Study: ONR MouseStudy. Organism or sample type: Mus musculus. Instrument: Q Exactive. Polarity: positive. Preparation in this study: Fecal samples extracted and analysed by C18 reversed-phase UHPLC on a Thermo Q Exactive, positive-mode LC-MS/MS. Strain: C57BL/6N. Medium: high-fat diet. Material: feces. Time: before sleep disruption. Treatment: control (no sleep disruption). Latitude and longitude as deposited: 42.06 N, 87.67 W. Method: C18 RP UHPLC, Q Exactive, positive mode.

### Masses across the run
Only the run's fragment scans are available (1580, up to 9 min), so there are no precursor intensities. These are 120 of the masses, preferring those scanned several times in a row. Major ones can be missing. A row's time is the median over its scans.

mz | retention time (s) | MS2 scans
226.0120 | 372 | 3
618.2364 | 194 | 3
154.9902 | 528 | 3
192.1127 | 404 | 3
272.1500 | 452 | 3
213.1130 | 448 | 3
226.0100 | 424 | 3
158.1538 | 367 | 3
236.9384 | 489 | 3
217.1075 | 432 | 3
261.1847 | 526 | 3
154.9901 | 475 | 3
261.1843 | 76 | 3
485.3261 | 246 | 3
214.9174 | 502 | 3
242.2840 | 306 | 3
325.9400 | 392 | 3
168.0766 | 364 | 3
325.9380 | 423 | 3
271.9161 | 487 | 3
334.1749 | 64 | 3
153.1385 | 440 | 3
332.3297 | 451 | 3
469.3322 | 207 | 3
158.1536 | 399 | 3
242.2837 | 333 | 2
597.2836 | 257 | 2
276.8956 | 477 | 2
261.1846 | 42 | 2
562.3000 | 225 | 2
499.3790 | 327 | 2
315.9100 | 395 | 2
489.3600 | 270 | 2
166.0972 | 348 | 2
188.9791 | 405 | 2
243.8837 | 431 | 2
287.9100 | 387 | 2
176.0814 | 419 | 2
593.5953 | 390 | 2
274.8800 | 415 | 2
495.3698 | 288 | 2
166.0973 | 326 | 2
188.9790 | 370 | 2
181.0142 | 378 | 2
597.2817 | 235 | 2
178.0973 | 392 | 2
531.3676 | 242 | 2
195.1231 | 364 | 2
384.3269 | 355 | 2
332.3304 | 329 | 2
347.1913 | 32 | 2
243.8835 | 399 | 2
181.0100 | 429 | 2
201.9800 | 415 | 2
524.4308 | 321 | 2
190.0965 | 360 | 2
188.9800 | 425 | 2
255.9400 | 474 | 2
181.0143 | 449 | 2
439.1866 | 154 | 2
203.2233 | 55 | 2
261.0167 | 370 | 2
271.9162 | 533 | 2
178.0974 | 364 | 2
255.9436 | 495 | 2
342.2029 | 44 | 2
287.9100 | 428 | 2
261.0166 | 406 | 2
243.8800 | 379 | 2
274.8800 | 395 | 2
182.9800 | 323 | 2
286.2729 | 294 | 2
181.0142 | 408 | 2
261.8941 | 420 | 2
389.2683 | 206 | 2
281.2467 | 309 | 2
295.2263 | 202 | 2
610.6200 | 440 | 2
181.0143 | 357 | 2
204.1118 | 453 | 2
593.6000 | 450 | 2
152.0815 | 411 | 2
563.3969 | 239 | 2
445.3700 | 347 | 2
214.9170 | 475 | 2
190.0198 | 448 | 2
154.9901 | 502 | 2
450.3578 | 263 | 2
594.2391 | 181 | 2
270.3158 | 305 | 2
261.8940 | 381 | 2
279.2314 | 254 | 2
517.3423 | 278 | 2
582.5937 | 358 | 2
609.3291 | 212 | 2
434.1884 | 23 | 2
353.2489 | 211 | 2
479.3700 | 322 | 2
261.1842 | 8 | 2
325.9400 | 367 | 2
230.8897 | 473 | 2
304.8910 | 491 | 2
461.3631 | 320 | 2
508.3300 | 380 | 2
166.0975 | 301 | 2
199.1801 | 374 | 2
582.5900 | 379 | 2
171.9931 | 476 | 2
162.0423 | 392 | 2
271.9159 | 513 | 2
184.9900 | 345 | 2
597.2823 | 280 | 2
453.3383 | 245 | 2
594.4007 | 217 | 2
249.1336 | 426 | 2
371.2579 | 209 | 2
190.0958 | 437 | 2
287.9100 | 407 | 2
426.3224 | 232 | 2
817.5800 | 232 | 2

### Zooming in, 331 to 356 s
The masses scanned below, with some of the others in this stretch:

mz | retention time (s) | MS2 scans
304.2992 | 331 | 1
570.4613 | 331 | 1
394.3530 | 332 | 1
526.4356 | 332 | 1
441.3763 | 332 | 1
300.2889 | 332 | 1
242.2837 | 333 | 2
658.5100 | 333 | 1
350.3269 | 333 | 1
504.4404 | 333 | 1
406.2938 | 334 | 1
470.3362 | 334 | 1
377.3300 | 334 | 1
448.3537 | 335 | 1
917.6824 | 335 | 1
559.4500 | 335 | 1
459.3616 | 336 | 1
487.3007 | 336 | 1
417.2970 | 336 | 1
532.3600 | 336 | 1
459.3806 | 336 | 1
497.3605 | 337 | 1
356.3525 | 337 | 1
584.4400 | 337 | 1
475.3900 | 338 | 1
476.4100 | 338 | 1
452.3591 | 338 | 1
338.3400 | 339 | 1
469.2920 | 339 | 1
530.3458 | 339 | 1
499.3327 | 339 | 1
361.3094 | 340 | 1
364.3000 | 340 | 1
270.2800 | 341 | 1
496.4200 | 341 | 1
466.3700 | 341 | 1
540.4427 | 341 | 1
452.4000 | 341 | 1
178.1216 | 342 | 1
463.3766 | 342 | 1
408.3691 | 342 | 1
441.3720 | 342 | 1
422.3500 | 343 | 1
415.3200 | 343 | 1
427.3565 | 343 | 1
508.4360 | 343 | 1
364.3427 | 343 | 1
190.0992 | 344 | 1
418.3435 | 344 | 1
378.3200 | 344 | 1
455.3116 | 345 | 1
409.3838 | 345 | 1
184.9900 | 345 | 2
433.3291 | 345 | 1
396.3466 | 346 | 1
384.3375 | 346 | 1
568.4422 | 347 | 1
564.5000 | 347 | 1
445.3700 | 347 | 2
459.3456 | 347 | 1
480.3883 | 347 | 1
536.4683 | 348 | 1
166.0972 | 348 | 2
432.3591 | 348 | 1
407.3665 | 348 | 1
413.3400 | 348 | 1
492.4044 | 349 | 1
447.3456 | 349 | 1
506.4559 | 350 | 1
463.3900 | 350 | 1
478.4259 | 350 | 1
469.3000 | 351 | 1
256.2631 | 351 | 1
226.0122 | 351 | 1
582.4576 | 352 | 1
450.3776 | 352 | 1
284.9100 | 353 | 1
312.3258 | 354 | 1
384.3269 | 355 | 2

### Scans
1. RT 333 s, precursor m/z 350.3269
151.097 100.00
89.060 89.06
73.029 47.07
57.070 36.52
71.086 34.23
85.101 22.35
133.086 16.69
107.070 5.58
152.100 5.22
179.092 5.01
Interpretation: Peaks explained: 151.097 C6H15O4+, 107.070 C4H11O3+, 85.101 C6H13+, 73.029 C3H5O2+, 71.086 C5H11+, 57.070 C4H9+. [M+NH4]+ of C19H40O4; a weak lead is 2-[2-(2-tridecoxyethoxy)ethoxy]ethanol, CCCCCCCCCCCCCOCCOCCOCCO or something close to it. (p = 0.64) Class: Organooxygen compounds.

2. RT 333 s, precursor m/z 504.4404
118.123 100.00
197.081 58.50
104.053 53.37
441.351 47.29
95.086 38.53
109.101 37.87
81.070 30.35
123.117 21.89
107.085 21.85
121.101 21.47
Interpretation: Composition C32H58NO3+; not identified further. A better scan would help confirm this. (p = 0.93)

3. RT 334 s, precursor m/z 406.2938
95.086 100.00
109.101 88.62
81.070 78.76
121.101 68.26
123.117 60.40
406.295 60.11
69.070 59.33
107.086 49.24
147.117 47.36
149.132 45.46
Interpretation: Fragments: 123.117 C9H15+, 121.101 C9H13+, 109.101 C8H13+, 95.086 C7H11+, 81.070 C6H9+, 69.070 C5H9+. Composition C24H40NO4+; not identified further. (p = 0.97)

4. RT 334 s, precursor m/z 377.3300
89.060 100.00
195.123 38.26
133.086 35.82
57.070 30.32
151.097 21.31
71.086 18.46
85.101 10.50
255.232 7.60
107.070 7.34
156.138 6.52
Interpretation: By mass alone: 107.070 C4H11O3+, 89.060 C4H9O2+, 85.101 C6H13+, 71.086 C5H11+, 57.070 C4H9+.

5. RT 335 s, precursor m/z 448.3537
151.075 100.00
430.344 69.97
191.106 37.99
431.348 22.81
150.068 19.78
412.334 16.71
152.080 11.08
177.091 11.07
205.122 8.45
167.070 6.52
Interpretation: Tentative formulas, best first: C26H46N3O3+ 0.89. The first would be C26H45N3O3 as [M+H]+. Assuming C26H46N3O3+: fragment formulas: 430.344 C26H44N3O2+, 412.334 C26H42N3O+, 205.122 C13H17O2+, 191.106 C12H15O2+, 177.091 C11H13O2+, 151.075 C9H11O2+. Mass differences fit H2O to 430.344, 2 H2O to 412.334.

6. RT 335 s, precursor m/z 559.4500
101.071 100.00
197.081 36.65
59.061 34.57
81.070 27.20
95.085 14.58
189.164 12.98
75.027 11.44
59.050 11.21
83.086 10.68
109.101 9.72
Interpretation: Tentative formulas, best first: C34H59N2O4+ 0.09. By mass alone: 101.071 C4H9N2O+, 95.085 C7H11+, 81.070 C6H9+, 59.061 C2H7N2+, 59.050 C3H7O+.

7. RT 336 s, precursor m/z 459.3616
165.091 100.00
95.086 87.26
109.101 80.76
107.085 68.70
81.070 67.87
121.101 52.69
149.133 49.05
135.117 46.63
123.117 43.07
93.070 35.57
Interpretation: Tentative formulas, best first: C25H51N2O3S+ 0.32. By mass alone: 121.101 C9H13+, 109.101 C8H13+, 107.085 C8H11+, 95.086 C7H11+, 81.070 C6H9+.

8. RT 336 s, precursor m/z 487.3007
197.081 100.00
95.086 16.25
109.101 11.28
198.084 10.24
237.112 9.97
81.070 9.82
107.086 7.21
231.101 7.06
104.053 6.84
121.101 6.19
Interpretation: Assigned ions: 197.081 C10H13O4+, 109.101 C8H13+, 95.086 C7H11+. Composition C29H43O6+; not identified further. (p = 1.00) Class: Prenol lipids.

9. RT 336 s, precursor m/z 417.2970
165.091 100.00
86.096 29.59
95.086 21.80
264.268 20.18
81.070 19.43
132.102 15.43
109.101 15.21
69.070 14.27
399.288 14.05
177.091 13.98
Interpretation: Tentative formulas, best first: C21H41N2O6+ 0.34. Mass differences fit H2O to 399.288. By mass alone: 109.101 C8H13+, 95.086 C7H11+, 86.096 C5H12N+, 81.070 C6H9+, 69.070 C5H9+.

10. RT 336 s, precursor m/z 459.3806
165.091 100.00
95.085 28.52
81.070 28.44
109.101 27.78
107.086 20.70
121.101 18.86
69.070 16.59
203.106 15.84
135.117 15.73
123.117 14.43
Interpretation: Peaks explained: 165.091 C10H13O2+, 109.101 C8H13+, 95.085 C7H11+, 81.070 C6H9+. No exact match. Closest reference: Protopanaxadiol, CC(C)=CCCC(C)(O)C1CCC2(C)C1C(O)CC1C3(C)CCC(O)C(C)(C)C3CCC12C ([M+H-2H2O]+ 425.3778), shifted by +34.0055 (+H2O2). That gives C30H51O3+. Treat the relationship as a lead only.

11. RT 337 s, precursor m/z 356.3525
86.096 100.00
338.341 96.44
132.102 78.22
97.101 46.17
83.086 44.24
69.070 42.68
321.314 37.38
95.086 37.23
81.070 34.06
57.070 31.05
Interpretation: Likely formula C22H45NO2 ([M+H]+, ion C22H46NO2+). (p = 0.73)

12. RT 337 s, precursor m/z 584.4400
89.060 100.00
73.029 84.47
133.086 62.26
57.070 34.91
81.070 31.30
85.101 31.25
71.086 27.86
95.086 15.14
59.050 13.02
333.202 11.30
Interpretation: Likely formula C29H58O10 ([M+NH4]+, ion C29H62NO10+). (p = 0.94). Class: Carboxylic acids and derivatives.
Chance of each structure for C29H58O10 [M+NH4]+:
  0.07 CCCCCCCCCCCC1OCC(COCCOCCOCCOCCOCCOCCOCCO)O1
  0.06 CCCCCCCCCCCCOCCOCCOCCOCCOCCOCCOCCOCCOC=O (in silico)
  0.04 CCCCCCCCCCOCCOCCOCCOCCOCCOCCOCCOCCC(=O)OCC
  0.83 something else

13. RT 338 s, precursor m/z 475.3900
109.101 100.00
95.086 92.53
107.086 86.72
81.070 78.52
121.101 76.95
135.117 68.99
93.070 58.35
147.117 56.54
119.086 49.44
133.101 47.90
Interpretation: Tentative formulas, best first: C29H51N2O3+ 0.41; C34H51O+ 0.11. By mass alone: 121.101 C9H13+, 109.101 C8H13+, 107.086 C8H11+, 95.086 C7H11+, 81.070 C6H9+.

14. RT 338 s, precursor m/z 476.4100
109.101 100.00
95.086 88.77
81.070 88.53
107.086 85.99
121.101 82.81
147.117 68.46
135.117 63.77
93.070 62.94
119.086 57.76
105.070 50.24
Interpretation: Likely formula C30H50O3 ([M+NH4]+, ion C30H54NO3+). (p = 0.95) Class: Prenol lipids.

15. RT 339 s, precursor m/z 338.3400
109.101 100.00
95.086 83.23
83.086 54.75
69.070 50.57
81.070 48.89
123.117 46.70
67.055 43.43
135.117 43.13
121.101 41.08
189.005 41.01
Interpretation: Appears at about the same time as scan 11, and together they fit one molecule, C22H45NO2, as [M+H]+ there and [M+H-H2O]+ here. Going by this scan only: Assigned ions: 109.101 C8H13+, 95.086 C7H11+. Tentative: FA 22:1 amide (C22H43NO, [M+H]+).

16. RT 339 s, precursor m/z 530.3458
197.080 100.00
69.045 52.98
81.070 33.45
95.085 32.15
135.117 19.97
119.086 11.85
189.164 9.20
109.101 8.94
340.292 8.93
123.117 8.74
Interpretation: Best ion formula, uncertain: C31H48NO6+. (p = 0.70)

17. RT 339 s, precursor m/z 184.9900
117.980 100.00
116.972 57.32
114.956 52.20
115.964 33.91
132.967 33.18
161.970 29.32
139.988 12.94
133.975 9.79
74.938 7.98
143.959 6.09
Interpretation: Reads as inorganic or metal-containing ion. (p = 0.80)

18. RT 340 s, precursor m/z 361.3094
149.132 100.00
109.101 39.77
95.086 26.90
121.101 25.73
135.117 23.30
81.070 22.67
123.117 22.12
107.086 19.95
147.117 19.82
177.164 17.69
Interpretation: Fragment formulas: 149.132 C11H17+, 121.101 C9H13+, 109.101 C8H13+, 95.086 C7H11+. Composition C24H41O2+; not identified further. (p = 0.99)

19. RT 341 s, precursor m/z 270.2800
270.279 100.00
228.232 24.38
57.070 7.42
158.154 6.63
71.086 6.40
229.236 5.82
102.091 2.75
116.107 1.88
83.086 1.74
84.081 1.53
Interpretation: Likely formula C17H35NO ([M+H]+, ion C17H36NO+). (p = 0.98)

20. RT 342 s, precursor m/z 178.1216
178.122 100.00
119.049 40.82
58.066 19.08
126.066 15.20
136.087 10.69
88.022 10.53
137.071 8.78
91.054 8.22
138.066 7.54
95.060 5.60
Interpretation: Best ion formula, uncertain: C11H16NO+. (p = 0.66).
Chance of each structure for C11H16NO [M]+:
  0.08 (2-formylphenyl)methyl-trimethylazanium, C[N+](C)(C)Cc1ccccc1C=O
  0.06 (3-formylphenyl)methyl-trimethylazanium, C[N+](C)(C)Cc1cccc(C=O)c1
  0.03 (4-formylphenyl)methyl-trimethylazanium, C[N+](C)(C)Cc1ccc(C=O)cc1
  0.83 something else

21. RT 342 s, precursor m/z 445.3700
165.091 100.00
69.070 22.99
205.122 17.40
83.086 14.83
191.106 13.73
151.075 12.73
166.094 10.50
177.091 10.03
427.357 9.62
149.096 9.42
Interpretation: Likely formula C29H48O3 ([M+H]+, ion C29H49O3+). (p = 0.71). Class: Prenol lipids.
Chance of each structure for C29H48O3 [M+H]+:
  0.09 Cc1c(C)c2c(c(C)c1O)CC(=O)C(C)(CCCC(C)CCCC(C)CCCC(C)C)O2
  0.07 Cc1c(C)c2c(c(C)c1O)CCC(C)(CCCC(C)CCCC(C)CCCC1(C)CO1)O2 (in silico)
  0.03 Cc1c(C)c2c(c(C)c1O)CCC(C)(CCCC(C)CCCC(C)CCC1OC1(C)C)O2 (in silico)
  0.81 something else

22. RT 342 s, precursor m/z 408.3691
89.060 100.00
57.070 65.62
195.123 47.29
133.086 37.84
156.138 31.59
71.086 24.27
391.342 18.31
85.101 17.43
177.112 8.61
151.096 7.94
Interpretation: Composition C22H50NO5+; not identified further. (p = 0.99)

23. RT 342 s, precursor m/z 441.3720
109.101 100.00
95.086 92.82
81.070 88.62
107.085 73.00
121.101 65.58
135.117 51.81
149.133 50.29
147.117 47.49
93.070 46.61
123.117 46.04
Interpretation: Appears at about the same time as scan 14, and the two masses fit one molecule, C30H50O3, as [M+NH4]+ there and [M+H-H2O]+ here. That would make the ion C30H49O2+.
Chance of each structure for C30H48O2 [M+H]+:
  0.08 allobetulone, CC1(C)CCC23CCC4(C)C(CCC5C6(C)CCC(=O)C(C)(C)C6CCC54C)C2C1OC3
  0.04 Betulinaldehyde, C=C(C)C1CCC2(C=O)CCC3(C)C(CCC4C5(C)CCC(O)C(C)(C)C5CCC43C)C12
  0.04 CC1(C)CCC23CCC4(C)C(CCC5C6(C)C(=O)CCC(C)(C)C6CCC54C)C2C1OC3
  0.03 C=C(C=O)C1CCC2(C)CCC3(C)C(CCC4C5(C)CCC(O)C(C)(C)C5CCC43C)C12
  0.81 something else

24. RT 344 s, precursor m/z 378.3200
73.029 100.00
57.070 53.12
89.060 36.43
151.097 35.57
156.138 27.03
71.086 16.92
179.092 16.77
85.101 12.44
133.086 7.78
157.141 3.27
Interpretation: Composition C20H44NO5+; not identified further. (p = 0.99)

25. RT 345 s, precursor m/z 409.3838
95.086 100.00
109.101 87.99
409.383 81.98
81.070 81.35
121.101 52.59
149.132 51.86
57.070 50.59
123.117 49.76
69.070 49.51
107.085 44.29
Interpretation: Peaks explained: 121.101 C9H13+, 109.101 C8H13+, 95.086 C7H11+, 81.070 C6H9+. Composition C30H49+; not identified further. (p = 1.00)

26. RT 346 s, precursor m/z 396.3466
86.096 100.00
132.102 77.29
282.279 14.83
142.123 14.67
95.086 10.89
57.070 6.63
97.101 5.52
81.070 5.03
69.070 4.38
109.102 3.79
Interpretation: Fragment formulas: 282.279 C18H36NO+, 142.123 C8H16NO+, 132.102 C6H14NO2+, 95.086 C7H11+, 86.096 C5H12N+, 57.070 C4H9+. Likely formula C24H45NO3 ([M+H]+, ion C24H46NO3+). (p = 0.94) Class: Carboxylic acids and derivatives.

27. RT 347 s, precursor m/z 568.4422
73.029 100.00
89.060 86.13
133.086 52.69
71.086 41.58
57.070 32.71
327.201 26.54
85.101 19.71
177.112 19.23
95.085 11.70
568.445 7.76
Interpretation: Peaks explained: 327.201 C14H31O8+, 133.086 C6H13O3+, 89.060 C4H9O2+, 73.029 C3H5O2+, 71.086 C5H11+, 57.070 C4H9+. Likely formula C29H58O9 ([M+NH4]+, ion C29H62NO9+). (p = 0.97)

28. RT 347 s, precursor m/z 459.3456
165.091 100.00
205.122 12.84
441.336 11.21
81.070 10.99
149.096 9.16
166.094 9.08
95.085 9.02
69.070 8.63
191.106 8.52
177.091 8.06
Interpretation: Composition C29H47O4+; not identified further. (p = 1.00)

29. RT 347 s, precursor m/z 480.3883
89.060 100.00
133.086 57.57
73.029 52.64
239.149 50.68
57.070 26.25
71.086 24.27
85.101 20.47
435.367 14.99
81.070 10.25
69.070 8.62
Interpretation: Likely formula C25H50O7 ([M+NH4]+, ion C25H54NO7+). (p = 0.92). Class: Carboxylic acids and derivatives.
Chance of each structure for C25H50O7 [M+NH4]+:
  0.11 CCCCCCCCCCCCCCOCCOCCOCCOCCOCCOC=O (in silico)
  0.05 CCCCCCCCCCCCCOCCOCCOCCOCCOCCOC(C)=O
  0.84 something else

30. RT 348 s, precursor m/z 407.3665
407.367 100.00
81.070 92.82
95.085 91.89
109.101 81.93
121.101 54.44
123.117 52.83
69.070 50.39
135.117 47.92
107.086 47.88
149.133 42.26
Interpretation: Fragments: 123.117 C9H15+, 121.101 C9H13+, 109.101 C8H13+, 95.085 C7H11+, 81.070 C6H9+, 69.070 C5H9+. Composition C30H47+; not identified further. (p = 0.97)

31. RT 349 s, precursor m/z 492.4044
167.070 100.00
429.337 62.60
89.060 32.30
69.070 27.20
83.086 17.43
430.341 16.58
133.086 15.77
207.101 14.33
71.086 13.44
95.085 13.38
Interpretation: Composition C30H54NO4+; not identified further. (p = 0.93)

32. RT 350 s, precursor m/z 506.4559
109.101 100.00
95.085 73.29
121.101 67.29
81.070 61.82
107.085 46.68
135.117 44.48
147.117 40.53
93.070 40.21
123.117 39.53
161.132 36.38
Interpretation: Likely formula C32H56O3 ([M+NH4]+, ion C32H60NO3+). (p = 0.97)

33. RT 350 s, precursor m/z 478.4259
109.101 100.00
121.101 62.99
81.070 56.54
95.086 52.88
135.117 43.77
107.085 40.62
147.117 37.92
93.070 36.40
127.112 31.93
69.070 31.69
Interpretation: Fragment formulas: 121.101 C9H13+, 109.101 C8H13+, 81.070 C6H9+. Likely formula C30H52O3 ([M+NH4]+, ion C30H56NO3+). (p = 0.97). Class: Prenol lipids.
Chance of each structure for C30H52O3 [M+NH4]+:
  0.17 Protopanaxadiol, CC(C)=CCCC(C)(O)C1CCC2(C)C1C(O)CC1C3(C)CCC(O)C(C)(C)C3CCC12C
  0.06 Cycloartane-3,24,25-triol, CC(CCC(O)C(C)(C)O)C1CCC2(C)C3CCC4C(C)(C)C(O)CCC45CC35CCC12C
  0.04 CC(=CCCC=C(C)CCC1C2(C)CCC(O2)C1(C)C)CCC=C(C)CCC(O)C(C)(C)O
  0.04 Panaxadiol, CC1(C)CCCC(C)(C2CCC3(C)C2C(O)CC2C4(C)CCC(O)C(C)(C)C4CCC23C)O1
  0.69 something else

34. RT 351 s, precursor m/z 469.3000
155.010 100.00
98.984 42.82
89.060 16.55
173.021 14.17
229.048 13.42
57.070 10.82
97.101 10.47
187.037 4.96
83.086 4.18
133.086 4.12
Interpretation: By mass alone: 97.101 C7H13+, 89.060 C4H9O2+, 57.070 C4H9+.

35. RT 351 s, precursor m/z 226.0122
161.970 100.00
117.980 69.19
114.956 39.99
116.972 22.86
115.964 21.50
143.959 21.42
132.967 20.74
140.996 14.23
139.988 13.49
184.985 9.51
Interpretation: Reads as inorganic or metal-containing ion. (p = 0.80)

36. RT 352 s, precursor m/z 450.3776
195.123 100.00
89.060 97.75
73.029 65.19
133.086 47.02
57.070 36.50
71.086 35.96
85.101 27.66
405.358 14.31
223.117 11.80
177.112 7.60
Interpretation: Likely formula C24H48O6 ([M+NH4]+, ion C24H52NO6+). (p = 0.98). Class: Carboxylic acids and derivatives.
Chance of each structure for C24H48O6 [M+NH4]+:
  0.20 CCCCCCCCCCCCCCCOCCOCCOCCOCCOC=O (in silico)
  0.80 something else

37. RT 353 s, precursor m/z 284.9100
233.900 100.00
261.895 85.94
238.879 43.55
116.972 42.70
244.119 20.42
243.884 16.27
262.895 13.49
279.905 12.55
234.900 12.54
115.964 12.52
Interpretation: Reads as inorganic or metal-containing ion. (p = 0.80)

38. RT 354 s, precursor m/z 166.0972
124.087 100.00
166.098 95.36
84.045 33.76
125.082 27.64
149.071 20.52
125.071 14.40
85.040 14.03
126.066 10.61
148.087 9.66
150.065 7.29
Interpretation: Composition C8H12N3O+; not identified further. (p = 1.00)

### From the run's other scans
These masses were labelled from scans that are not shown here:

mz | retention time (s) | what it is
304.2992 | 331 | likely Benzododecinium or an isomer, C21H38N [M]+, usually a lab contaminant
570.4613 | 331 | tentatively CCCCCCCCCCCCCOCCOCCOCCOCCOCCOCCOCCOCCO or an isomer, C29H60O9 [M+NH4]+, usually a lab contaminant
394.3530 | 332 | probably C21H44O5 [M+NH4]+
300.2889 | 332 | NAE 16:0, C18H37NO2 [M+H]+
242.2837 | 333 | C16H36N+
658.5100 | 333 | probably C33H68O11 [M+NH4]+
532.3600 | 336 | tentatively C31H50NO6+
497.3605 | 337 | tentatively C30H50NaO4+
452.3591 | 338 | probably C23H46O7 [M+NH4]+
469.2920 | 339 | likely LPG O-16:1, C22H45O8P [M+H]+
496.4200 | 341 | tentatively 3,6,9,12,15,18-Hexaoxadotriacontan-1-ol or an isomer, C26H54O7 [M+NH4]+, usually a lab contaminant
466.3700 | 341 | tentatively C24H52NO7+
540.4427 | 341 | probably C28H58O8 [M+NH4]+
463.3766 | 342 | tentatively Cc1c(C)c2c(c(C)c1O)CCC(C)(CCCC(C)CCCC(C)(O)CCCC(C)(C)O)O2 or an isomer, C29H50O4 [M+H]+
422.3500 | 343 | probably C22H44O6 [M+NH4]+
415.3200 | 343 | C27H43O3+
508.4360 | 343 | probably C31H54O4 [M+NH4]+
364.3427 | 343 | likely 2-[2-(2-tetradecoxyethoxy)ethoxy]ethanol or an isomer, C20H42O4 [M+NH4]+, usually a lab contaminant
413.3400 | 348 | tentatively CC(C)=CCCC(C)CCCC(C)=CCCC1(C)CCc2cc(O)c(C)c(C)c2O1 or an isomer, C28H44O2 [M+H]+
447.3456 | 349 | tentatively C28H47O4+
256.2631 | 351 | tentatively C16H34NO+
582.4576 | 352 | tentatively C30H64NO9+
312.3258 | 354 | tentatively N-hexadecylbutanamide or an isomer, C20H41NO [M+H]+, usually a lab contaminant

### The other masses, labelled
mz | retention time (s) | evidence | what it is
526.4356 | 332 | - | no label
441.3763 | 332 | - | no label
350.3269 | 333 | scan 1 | tentatively 2-[2-(2-tridecoxyethoxy)ethoxy]ethanol or an isomer, C19H40O4 [M+NH4]+, usually a lab contaminant
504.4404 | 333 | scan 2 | probably C32H58NO3+
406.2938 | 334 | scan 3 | C24H40NO4+
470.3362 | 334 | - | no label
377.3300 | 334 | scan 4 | no label
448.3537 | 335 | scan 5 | no label
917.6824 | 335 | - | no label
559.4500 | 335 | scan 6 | no label
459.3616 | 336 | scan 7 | no label
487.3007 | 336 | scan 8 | C29H43O6+
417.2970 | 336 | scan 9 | no label
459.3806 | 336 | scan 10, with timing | probably [M+H]+ of the molecule that gives 476.4100 (C30H50O3)
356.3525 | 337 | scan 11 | probably C22H45NO2 [M+H]+
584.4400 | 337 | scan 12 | probably C29H58O10 [M+NH4]+
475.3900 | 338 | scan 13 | no label
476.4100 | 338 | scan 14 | probably C30H50O3 [M+NH4]+
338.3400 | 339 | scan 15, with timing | tentatively FA 22:1 amide or an isomer, C22H43NO [M+H]+, usually a lab contaminant, though it may just be [M+H-H2O]+ of the molecule that gives 356.3525 (C22H45NO2)
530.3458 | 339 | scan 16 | tentatively C31H48NO6+
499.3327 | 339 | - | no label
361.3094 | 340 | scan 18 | C24H41O2+
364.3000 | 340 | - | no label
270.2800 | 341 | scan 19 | probably C17H35NO [M+H]+
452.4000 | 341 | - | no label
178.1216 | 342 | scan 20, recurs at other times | tentatively C11H16NO+ (perhaps background, or a peak's tail)
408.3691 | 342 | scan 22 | C22H50NO5+
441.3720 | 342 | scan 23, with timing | probably [M+H-H2O]+ of the molecule that gives 476.4100 (C30H50O3)
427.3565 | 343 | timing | probably [M+H-2H2O]+ of the molecule that gives 463.3766 (C29H50O4)
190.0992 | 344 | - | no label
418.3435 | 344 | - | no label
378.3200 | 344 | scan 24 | C20H44NO5+
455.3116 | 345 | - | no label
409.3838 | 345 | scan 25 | C30H49+
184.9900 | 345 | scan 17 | probably an inorganic or metal-containing ion
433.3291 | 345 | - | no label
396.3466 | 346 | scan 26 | probably C24H45NO3 [M+H]+
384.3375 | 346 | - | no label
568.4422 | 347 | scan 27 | probably C29H58O9 [M+NH4]+
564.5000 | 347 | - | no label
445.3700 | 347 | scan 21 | probably C29H48O3 [M+H]+
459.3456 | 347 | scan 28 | C29H47O4+
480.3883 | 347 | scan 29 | probably C25H50O7 [M+NH4]+
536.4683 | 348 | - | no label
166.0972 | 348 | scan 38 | C8H12N3O+
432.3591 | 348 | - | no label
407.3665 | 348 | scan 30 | C30H47+
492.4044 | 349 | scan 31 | C30H54NO4+
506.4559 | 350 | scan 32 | probably C32H56O3 [M+NH4]+
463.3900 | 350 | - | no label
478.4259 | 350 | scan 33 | probably C30H52O3 [M+NH4]+
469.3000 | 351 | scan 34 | no label
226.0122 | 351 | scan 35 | probably an inorganic or metal-containing ion
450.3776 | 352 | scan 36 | probably C24H48O6 [M+NH4]+
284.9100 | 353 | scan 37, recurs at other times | probably an inorganic or metal-containing ion (perhaps background, or a peak's tail)
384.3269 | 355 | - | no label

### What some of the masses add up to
- At 338 s, 3 masses probably come from one molecule, C30H50O3: 476.4100 [M+NH4]+, 459.3806 [M+H]+ and 441.3720 [M+H-H2O]+.
- At 342 s, 2 masses probably come from one molecule, tentatively Cc1c(C)c2c(c(C)c1O)CCC(C)(CCCC(C)CCCC(C)(O)CCCC(C)(C)O)O2 or an isomer (C29H50O4): 463.3766 [M+H]+ and 427.3565 [M+H-2H2O]+.